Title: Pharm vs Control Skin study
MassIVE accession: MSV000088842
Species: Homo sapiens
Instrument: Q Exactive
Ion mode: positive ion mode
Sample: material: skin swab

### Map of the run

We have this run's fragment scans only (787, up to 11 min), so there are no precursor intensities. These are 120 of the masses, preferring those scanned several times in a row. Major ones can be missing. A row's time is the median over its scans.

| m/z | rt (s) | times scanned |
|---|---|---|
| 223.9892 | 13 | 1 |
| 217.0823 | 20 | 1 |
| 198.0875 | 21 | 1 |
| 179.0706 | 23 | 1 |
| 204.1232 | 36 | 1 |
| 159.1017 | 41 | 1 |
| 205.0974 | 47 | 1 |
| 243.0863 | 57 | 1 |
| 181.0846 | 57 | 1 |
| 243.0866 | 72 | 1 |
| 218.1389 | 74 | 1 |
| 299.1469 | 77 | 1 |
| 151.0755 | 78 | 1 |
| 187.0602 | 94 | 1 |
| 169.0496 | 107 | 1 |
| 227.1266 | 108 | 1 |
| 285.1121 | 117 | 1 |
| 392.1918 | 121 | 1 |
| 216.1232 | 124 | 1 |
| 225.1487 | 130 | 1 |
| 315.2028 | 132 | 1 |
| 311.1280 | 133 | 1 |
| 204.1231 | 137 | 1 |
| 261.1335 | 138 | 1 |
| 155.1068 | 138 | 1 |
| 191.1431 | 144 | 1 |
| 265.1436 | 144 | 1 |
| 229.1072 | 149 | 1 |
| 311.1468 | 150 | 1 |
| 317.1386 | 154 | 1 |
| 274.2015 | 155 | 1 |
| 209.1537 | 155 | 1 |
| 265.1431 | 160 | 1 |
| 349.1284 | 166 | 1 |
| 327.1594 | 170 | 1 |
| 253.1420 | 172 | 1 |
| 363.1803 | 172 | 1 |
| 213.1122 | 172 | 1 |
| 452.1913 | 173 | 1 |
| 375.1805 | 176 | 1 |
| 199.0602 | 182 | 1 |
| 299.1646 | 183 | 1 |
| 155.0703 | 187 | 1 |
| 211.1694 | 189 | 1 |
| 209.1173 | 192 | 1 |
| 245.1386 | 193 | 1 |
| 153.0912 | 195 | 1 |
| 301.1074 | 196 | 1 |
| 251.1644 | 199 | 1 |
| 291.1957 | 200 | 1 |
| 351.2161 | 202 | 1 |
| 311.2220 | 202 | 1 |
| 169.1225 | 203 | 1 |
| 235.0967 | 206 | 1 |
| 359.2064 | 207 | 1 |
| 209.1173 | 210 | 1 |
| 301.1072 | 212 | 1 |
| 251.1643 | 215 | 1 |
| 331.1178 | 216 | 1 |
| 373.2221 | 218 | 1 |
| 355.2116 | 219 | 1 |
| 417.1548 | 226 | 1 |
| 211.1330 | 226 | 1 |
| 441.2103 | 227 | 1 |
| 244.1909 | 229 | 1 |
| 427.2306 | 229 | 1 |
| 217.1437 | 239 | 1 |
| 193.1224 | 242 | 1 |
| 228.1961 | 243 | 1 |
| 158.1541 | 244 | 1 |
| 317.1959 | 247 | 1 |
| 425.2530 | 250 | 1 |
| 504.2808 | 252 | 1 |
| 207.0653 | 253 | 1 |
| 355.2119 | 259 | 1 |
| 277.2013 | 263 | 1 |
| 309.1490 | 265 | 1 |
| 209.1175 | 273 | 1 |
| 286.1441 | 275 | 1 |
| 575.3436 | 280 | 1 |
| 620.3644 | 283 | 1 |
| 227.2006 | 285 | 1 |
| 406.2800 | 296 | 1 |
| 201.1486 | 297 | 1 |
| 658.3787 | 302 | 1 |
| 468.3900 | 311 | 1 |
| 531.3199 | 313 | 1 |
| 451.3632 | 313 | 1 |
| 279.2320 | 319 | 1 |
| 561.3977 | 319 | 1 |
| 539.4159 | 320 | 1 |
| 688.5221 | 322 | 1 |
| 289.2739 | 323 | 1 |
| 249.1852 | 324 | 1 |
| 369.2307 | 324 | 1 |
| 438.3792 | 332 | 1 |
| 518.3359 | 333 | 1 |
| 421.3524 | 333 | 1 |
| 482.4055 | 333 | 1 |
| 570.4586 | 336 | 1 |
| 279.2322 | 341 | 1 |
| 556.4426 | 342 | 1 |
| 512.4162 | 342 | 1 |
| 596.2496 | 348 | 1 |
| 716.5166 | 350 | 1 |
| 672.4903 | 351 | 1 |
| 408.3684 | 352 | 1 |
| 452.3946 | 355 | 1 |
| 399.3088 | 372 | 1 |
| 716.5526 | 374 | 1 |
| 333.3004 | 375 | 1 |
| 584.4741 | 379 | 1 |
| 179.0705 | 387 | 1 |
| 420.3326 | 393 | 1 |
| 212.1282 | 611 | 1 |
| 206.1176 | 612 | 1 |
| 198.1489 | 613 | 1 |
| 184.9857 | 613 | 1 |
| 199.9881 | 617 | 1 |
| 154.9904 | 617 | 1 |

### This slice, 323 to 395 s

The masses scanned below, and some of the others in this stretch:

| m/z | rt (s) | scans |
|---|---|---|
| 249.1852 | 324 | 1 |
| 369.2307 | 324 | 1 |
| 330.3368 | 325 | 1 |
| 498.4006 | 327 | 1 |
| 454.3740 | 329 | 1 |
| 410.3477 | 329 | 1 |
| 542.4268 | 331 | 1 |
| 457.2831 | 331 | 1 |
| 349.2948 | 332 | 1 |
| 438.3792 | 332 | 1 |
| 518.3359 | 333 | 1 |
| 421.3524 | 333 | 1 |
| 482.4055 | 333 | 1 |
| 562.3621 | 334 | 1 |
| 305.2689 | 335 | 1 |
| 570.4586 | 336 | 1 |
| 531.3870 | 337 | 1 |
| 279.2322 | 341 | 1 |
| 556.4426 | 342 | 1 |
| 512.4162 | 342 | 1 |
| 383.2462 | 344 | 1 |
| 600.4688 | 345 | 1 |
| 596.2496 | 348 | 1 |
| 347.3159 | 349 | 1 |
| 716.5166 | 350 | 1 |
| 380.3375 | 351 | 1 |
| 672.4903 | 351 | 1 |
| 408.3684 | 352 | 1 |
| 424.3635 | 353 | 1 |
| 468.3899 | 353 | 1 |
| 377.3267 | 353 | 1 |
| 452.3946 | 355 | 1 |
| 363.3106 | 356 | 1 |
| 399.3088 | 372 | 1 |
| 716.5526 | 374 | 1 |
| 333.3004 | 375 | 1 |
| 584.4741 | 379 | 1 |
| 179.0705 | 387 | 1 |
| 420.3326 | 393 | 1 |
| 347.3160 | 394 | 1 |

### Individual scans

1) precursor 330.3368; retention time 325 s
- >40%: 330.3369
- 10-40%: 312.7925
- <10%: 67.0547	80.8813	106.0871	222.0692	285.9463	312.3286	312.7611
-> Ion formula probably C20H44NO2+.

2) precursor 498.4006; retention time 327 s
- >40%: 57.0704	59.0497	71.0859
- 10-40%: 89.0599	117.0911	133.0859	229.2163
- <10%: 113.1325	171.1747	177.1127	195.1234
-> Likely formula C25H52O8 ([M+NH4]+, ion C25H56NO8+). Estimated probability 0.98. Likely class: Organooxygen compounds.
Annotated peaks: 229.2163 = C14H29O2+ | 195.1234 = C8H19O5+ | 177.1127 = C8H17O4+ | 171.1747 = C11H23O+ | 133.0859 = C6H13O3+ | 117.0911 = C6H13O2+ | 113.1325 = C8H17+ | 89.0599 = C4H9O2+ | 71.0859 = C5H11+ | 59.0497 = C3H7O+ | 57.0704 = C4H9+
Chance of each structure for C25H52O8 [M+NH4]+: 0.11 CCCCCCCCOCC(C)OCC(C)OCC(C)OCCOCCOCCOCCO (in silico) | 0.03 CCCCC(CC)COCC(C)OCC(C)OCC(C)OCCOCCOCCOCCO (in silico) | 0.86 none of these

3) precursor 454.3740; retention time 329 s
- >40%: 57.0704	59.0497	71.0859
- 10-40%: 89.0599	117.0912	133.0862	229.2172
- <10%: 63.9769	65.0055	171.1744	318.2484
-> Likely formula C23H48O7 ([M+NH4]+, ion C23H52NO7+). Estimated probability 0.97. Likely class: Organooxygen compounds.
Annotated peaks: 229.2172 = C14H29O2+ | 171.1744 = C11H23O+ | 133.0862 = C6H13O3+ | 117.0912 = C6H13O2+ | 89.0599 = C4H9O2+ | 71.0859 = C5H11+ | 59.0497 = C3H7O+ | 57.0704 = C4H9+
Chance of each structure for C23H48O7 [M+NH4]+: 0.18 CCCCCCCCOCC(C)OCC(C)OCC(C)OCCOCCOCCO (in silico) | 0.82 none of these

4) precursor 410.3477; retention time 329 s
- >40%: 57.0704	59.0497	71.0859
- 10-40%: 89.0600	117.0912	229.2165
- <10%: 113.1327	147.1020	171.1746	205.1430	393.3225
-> Likely formula C21H44O6 ([M+NH4]+, ion C21H48NO6+). Estimated probability 0.96. Likely class: Organooxygen compounds.
Annotated peaks: 393.3225 = C21H45O6+ (loss of NH3) | 171.1746 = C11H23O+ | 147.1020 = C7H15O3+ | 117.0912 = C6H13O2+ | 113.1327 = C8H17+ | 71.0859 = C5H11+ | 59.0497 = C3H7O+ | 57.0704 = C4H9+
Chance of each structure for C21H44O6 [M+NH4]+: 0.11 CCCCCCCCOCC(C)OCC(C)OCC(C)OCCOCCO (in silico) | 0.89 none of these

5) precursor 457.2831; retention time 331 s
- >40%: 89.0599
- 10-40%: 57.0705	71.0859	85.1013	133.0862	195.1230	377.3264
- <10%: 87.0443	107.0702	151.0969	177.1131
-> Likely formula C21H44O8S ([M+H]+, ion C21H45O8S+). Estimated probability 0.99. Likely class: Organic sulfuric acids and derivatives.
Annotated peaks: 377.3264 = C21H45O5+ (loss of SO3) | 195.1230 = C8H19O5+ | 177.1131 = C8H17O4+ | 151.0969 = C6H15O4+ | 133.0862 = C6H13O3+ | 107.0702 = C4H11O3+ | 89.0599 = C4H9O2+ | 85.1013 = C6H13+ | 71.0859 = C5H11+ | 57.0705 = C4H9+

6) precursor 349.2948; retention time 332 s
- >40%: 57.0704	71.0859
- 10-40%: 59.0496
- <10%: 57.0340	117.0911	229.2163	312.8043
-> Likely formula C19H40O5 ([M+H]+, ion C19H41O5+). Estimated probability 0.95. Likely class: Organooxygen compounds.
Annotated peaks: 229.2163 = C14H29O2+ | 117.0911 = C6H13O2+ | 71.0859 = C5H11+ | 59.0496 = C3H7O+ | 57.0704 = C4H9+

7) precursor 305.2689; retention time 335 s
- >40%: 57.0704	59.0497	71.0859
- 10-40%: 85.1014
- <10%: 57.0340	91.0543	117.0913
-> Likely formula C17H36O4 ([M+H]+, ion C17H37O4+). Estimated probability 0.98. Likely class: Organooxygen compounds.
Annotated peaks: 117.0913 = C6H13O2+ | 85.1014 = C6H13+ | 71.0859 = C5H11+ | 59.0497 = C3H7O+ | 57.0704 = C4H9+
Chance of each structure for C17H36O4 [M+H]+: 0.16 CCCCC(CC)COCC(C)OCC(C)OCC(C)O | 0.15 2-[2-(2-undecoxyethoxy)ethoxy]ethanol, CCCCCCCCCCCOCCOCCOCCO | 0.07 2-[2-[2-(2-ethylhexoxy)propoxy]propoxy]propan-1-ol, CCCCC(CC)COC(C)COC(C)COC(C)CO | 0.05 1-[1-(1-octoxypropan-2-yloxy)propan-2-yloxy]propan-2-ol, CCCCCCCCOCC(C)OCC(C)OCC(C)O | 0.57 none of these

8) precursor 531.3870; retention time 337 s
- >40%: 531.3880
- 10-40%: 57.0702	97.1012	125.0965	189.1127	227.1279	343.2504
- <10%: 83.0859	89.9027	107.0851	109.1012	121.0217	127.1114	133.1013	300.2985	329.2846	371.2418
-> Likely formula C27H56O8 ([M+Na]+, ion C27H56NaO8+). Estimated probability 0.92. Likely class: Organooxygen compounds. This ion alone may not settle the call.
Annotated peaks: 531.3880 = precursor | 371.2418 = C18H36NaO6+ | 227.1279 = C12H19O4+ | 189.1127 = C9H17O4+ | 133.1013 = C10H13+ | 127.1114 = C8H15O+ | 125.0965 = C8H13O+ | 109.1012 = C8H13+ | 107.0851 = C8H11+ | 97.1012 = C7H13+ | 83.0859 = C6H11+ | 57.0702 = C4H9+

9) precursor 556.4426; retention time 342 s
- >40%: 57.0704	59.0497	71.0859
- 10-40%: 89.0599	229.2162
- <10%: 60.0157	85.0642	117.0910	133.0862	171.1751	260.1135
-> Likely formula C28H58O9 ([M+NH4]+, ion C28H62NO9+). Estimated probability 0.97. Likely class: Organooxygen compounds.
Annotated peaks: 229.2162 = C14H29O2+ | 171.1751 = C11H23O+ | 133.0862 = C6H13O3+ | 117.0910 = C6H13O2+ | 89.0599 = C4H9O2+ | 85.0642 = C5H9O+ | 71.0859 = C5H11+ | 59.0497 = C3H7O+ | 57.0704 = C4H9+
Chance of each structure for C28H58O9 [M+NH4]+: 0.15 CCCCCCCCOCC(C)OCC(C)OCC(C)OCC(C)OCCOCCOCCOCCO (in silico) | 0.85 none of these

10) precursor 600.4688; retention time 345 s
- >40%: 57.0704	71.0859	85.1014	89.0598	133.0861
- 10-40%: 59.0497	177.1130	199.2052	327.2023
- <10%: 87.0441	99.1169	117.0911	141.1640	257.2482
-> [M+NH4]+ of C30H62O10; a weak lead is CCCCCCCCCCOCC(C)OCC(C)OCCOCCOCCOCCOCCOCCOCCO or something close to it. Estimated probability 0.65. Likely class: Organooxygen compounds.
Annotated peaks: 327.2023 = C14H31O8+ | 257.2482 = C16H33O2+ | 199.2052 = C13H27O+ | 177.1130 = C8H17O4+ | 141.1640 = C10H21+ | 133.0861 = C6H13O3+ | 117.0911 = C6H13O2+ | 99.1169 = C7H15+ | 89.0598 = C4H9O2+ | 87.0441 = C4H7O2+ | 85.1014 = C6H13+ | 71.0859 = C5H11+ | 59.0497 = C3H7O+ | 57.0704 = C4H9+

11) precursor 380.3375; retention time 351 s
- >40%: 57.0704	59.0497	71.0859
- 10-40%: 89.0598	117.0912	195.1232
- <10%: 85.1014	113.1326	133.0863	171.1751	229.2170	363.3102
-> Likely formula C20H42O5 ([M+NH4]+, ion C20H46NO5+). Estimated probability 0.92. Likely class: Organooxygen compounds.
Annotated peaks: 363.3102 = C20H43O5+ (loss of NH3) | 195.1232 = C8H19O5+ | 171.1751 = C11H23O+ | 117.0912 = C6H13O2+ | 113.1326 = C8H17+ | 71.0859 = C5H11+ | 59.0497 = C3H7O+ | 57.0704 = C4H9+

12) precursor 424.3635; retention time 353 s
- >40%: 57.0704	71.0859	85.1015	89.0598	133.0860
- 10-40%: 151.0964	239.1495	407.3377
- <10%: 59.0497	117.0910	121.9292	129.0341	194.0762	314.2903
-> Likely formula C22H46O6 ([M+NH4]+, ion C22H50NO6+). Estimated probability 0.91. Likely class: Organooxygen compounds.
Annotated peaks: 407.3377 = C22H47O6+ (loss of NH3) | 239.1495 = C10H23O6+ | 151.0964 = C6H15O4+ | 117.0910 = C6H13O2+ | 85.1015 = C6H13+ | 71.0859 = C5H11+ | 59.0497 = C3H7O+ | 57.0704 = C4H9+

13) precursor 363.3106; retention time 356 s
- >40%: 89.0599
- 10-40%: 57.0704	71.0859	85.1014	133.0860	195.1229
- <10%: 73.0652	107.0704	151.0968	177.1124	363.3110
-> Appears at about the same time as scan 11, and together they fit one molecule, C20H42O5, as [M+NH4]+ there and [M+H]+ here. Level 2: 3,6,9,12-Tetraoxatetracosan-1-ol | C20H42O5 | [M+H]+ | CCCCCCCCCCCCOCCOCCOCCOCCO Chain, branch and double-bond positions are not determined.
Annotated peaks: 363.3110 = precursor | 195.1229 = C8H19O5+ | 151.0968 = C6H15O4+ | 107.0704 = C4H11O3+ | 85.1014 = C6H13+ | 73.0652 = C4H9O+ | 71.0859 = C5H11+ | 57.0704 = C4H9+

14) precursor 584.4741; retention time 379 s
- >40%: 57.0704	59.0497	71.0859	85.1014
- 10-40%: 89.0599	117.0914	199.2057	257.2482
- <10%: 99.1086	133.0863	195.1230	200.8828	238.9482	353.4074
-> Likely formula C30H62O9 ([M+NH4]+, ion C30H66NO9+). Estimated probability 0.91. Likely class: Organooxygen compounds.
Annotated peaks: 257.2482 = C16H33O2+ | 199.2057 = C13H27O+ | 195.1230 = C8H19O5+ | 133.0863 = C6H13O3+ | 117.0914 = C6H13O2+ | 89.0599 = C4H9O2+ | 85.1014 = C6H13+ | 71.0859 = C5H11+ | 59.0497 = C3H7O+ | 57.0704 = C4H9+
Chance of each structure for C30H62O9 [M+NH4]+: 0.22 CCCCCCCCCCOCC(C)OCC(C)OCC(C)OCC(C)OCCOCCOCCOCCO (in silico) | 0.78 none of these

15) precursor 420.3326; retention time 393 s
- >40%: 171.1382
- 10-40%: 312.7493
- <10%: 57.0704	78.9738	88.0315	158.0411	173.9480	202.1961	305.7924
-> Ion formula probably C22H46NO6+. Estimated probability 0.59.
Annotated peaks: 171.1382 = C10H19O2+ | 57.0704 = C4H9+
Chance of each structure for C22H42O6 [M+NH4]+: 0.14 Triethylene glycol bis(2-ethylhexanoate), CCCCC(CC)C(=O)OCCOCCOCCOC(=O)C(CC)CCCC | 0.86 none of these

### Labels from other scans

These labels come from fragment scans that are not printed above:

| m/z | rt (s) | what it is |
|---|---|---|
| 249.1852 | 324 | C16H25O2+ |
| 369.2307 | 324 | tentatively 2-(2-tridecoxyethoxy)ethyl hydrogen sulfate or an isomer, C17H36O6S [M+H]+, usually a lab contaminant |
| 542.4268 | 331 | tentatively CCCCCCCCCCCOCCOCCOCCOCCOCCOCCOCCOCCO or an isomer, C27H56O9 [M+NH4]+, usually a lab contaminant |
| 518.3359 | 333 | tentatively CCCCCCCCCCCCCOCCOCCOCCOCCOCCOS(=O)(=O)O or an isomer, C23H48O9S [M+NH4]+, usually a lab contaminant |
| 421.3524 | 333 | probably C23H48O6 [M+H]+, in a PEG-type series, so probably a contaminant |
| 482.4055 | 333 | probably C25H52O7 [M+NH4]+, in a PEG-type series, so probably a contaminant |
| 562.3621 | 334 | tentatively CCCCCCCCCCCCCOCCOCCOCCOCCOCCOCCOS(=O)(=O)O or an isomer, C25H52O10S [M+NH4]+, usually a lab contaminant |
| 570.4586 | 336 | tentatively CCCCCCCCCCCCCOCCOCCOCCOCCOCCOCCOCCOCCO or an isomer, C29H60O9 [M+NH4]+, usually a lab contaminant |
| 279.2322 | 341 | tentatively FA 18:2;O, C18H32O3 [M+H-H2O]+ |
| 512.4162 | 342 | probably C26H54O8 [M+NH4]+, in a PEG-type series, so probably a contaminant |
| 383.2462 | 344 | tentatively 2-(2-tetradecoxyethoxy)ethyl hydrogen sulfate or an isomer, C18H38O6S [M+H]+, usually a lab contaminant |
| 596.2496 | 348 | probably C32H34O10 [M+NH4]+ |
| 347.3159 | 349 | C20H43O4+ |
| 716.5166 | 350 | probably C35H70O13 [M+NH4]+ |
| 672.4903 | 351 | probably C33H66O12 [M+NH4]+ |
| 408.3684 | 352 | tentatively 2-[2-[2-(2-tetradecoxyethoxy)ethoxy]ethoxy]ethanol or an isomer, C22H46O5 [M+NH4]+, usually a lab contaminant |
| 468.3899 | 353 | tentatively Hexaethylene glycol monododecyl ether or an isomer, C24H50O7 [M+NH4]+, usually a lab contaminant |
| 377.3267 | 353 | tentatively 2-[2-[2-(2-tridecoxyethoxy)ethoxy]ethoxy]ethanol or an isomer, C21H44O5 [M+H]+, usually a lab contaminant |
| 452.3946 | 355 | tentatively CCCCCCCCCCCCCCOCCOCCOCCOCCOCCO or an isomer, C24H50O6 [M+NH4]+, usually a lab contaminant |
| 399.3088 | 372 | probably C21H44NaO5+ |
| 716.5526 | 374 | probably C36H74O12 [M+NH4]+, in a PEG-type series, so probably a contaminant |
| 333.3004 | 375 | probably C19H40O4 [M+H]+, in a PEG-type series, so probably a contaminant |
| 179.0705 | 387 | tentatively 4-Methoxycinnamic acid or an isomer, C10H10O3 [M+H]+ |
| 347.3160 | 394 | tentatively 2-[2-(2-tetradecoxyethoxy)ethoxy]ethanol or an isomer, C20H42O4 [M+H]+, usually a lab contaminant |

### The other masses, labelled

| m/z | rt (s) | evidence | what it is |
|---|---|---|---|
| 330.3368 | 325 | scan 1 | tentatively C20H44NO2+ |
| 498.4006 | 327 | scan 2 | probably C25H52O8 [M+NH4]+, in a PEG-type series, so probably a contaminant |
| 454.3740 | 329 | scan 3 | probably C23H48O7 [M+NH4]+, in a PEG-type series, so probably a contaminant |
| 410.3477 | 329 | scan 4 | probably C21H44O6 [M+NH4]+, in a PEG-type series, so probably a contaminant |
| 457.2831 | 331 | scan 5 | probably C21H44O8S [M+H]+ |
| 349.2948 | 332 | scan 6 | probably C19H40O5 [M+H]+ |
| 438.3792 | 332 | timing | probably [M+NH4]+ of the molecule that gives 421.3524 (C23H48O6), in a PEG-type series, so probably a contaminant |
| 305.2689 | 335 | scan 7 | probably C17H36O4 [M+H]+ |
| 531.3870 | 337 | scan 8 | probably C27H56O8 [M+Na]+ |
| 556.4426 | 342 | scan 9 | probably C28H58O9 [M+NH4]+, in a PEG-type series, so probably a contaminant |
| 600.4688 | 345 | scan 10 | tentatively CCCCCCCCCCOCC(C)OCC(C)OCCOCCOCCOCCOCCOCCOCCO or an isomer, C30H62O10 [M+NH4]+, usually a lab contaminant |
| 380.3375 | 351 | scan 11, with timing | probably [M+NH4]+ of the molecule that gives 363.3106 (putatively 3,6,9,12-Tetraoxatetracosan-1-ol or an isomer), usually a lab contaminant |
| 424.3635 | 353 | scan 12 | probably C22H46O6 [M+NH4]+, in a PEG-type series, so probably a contaminant |
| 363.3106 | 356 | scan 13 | putatively 3,6,9,12-Tetraoxatetracosan-1-ol or an isomer, C20H42O5 [M+H]+, usually a lab contaminant |
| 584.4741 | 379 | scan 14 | probably C30H62O9 [M+NH4]+, in a PEG-type series, so probably a contaminant |
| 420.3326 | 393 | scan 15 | tentatively C22H46NO6+ |

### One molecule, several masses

- At 333 s, 2 masses probably come from one molecule, C23H48O6, in a PEG-type series, so probably a contaminant: 421.3524 [M+H]+ and 438.3792 [M+NH4]+.
- At 356 s, 2 masses probably come from one molecule, putatively 3,6,9,12-Tetraoxatetracosan-1-ol or an isomer (C20H42O5), usually a lab contaminant: 363.3106 [M+H]+ and 380.3375 [M+NH4]+.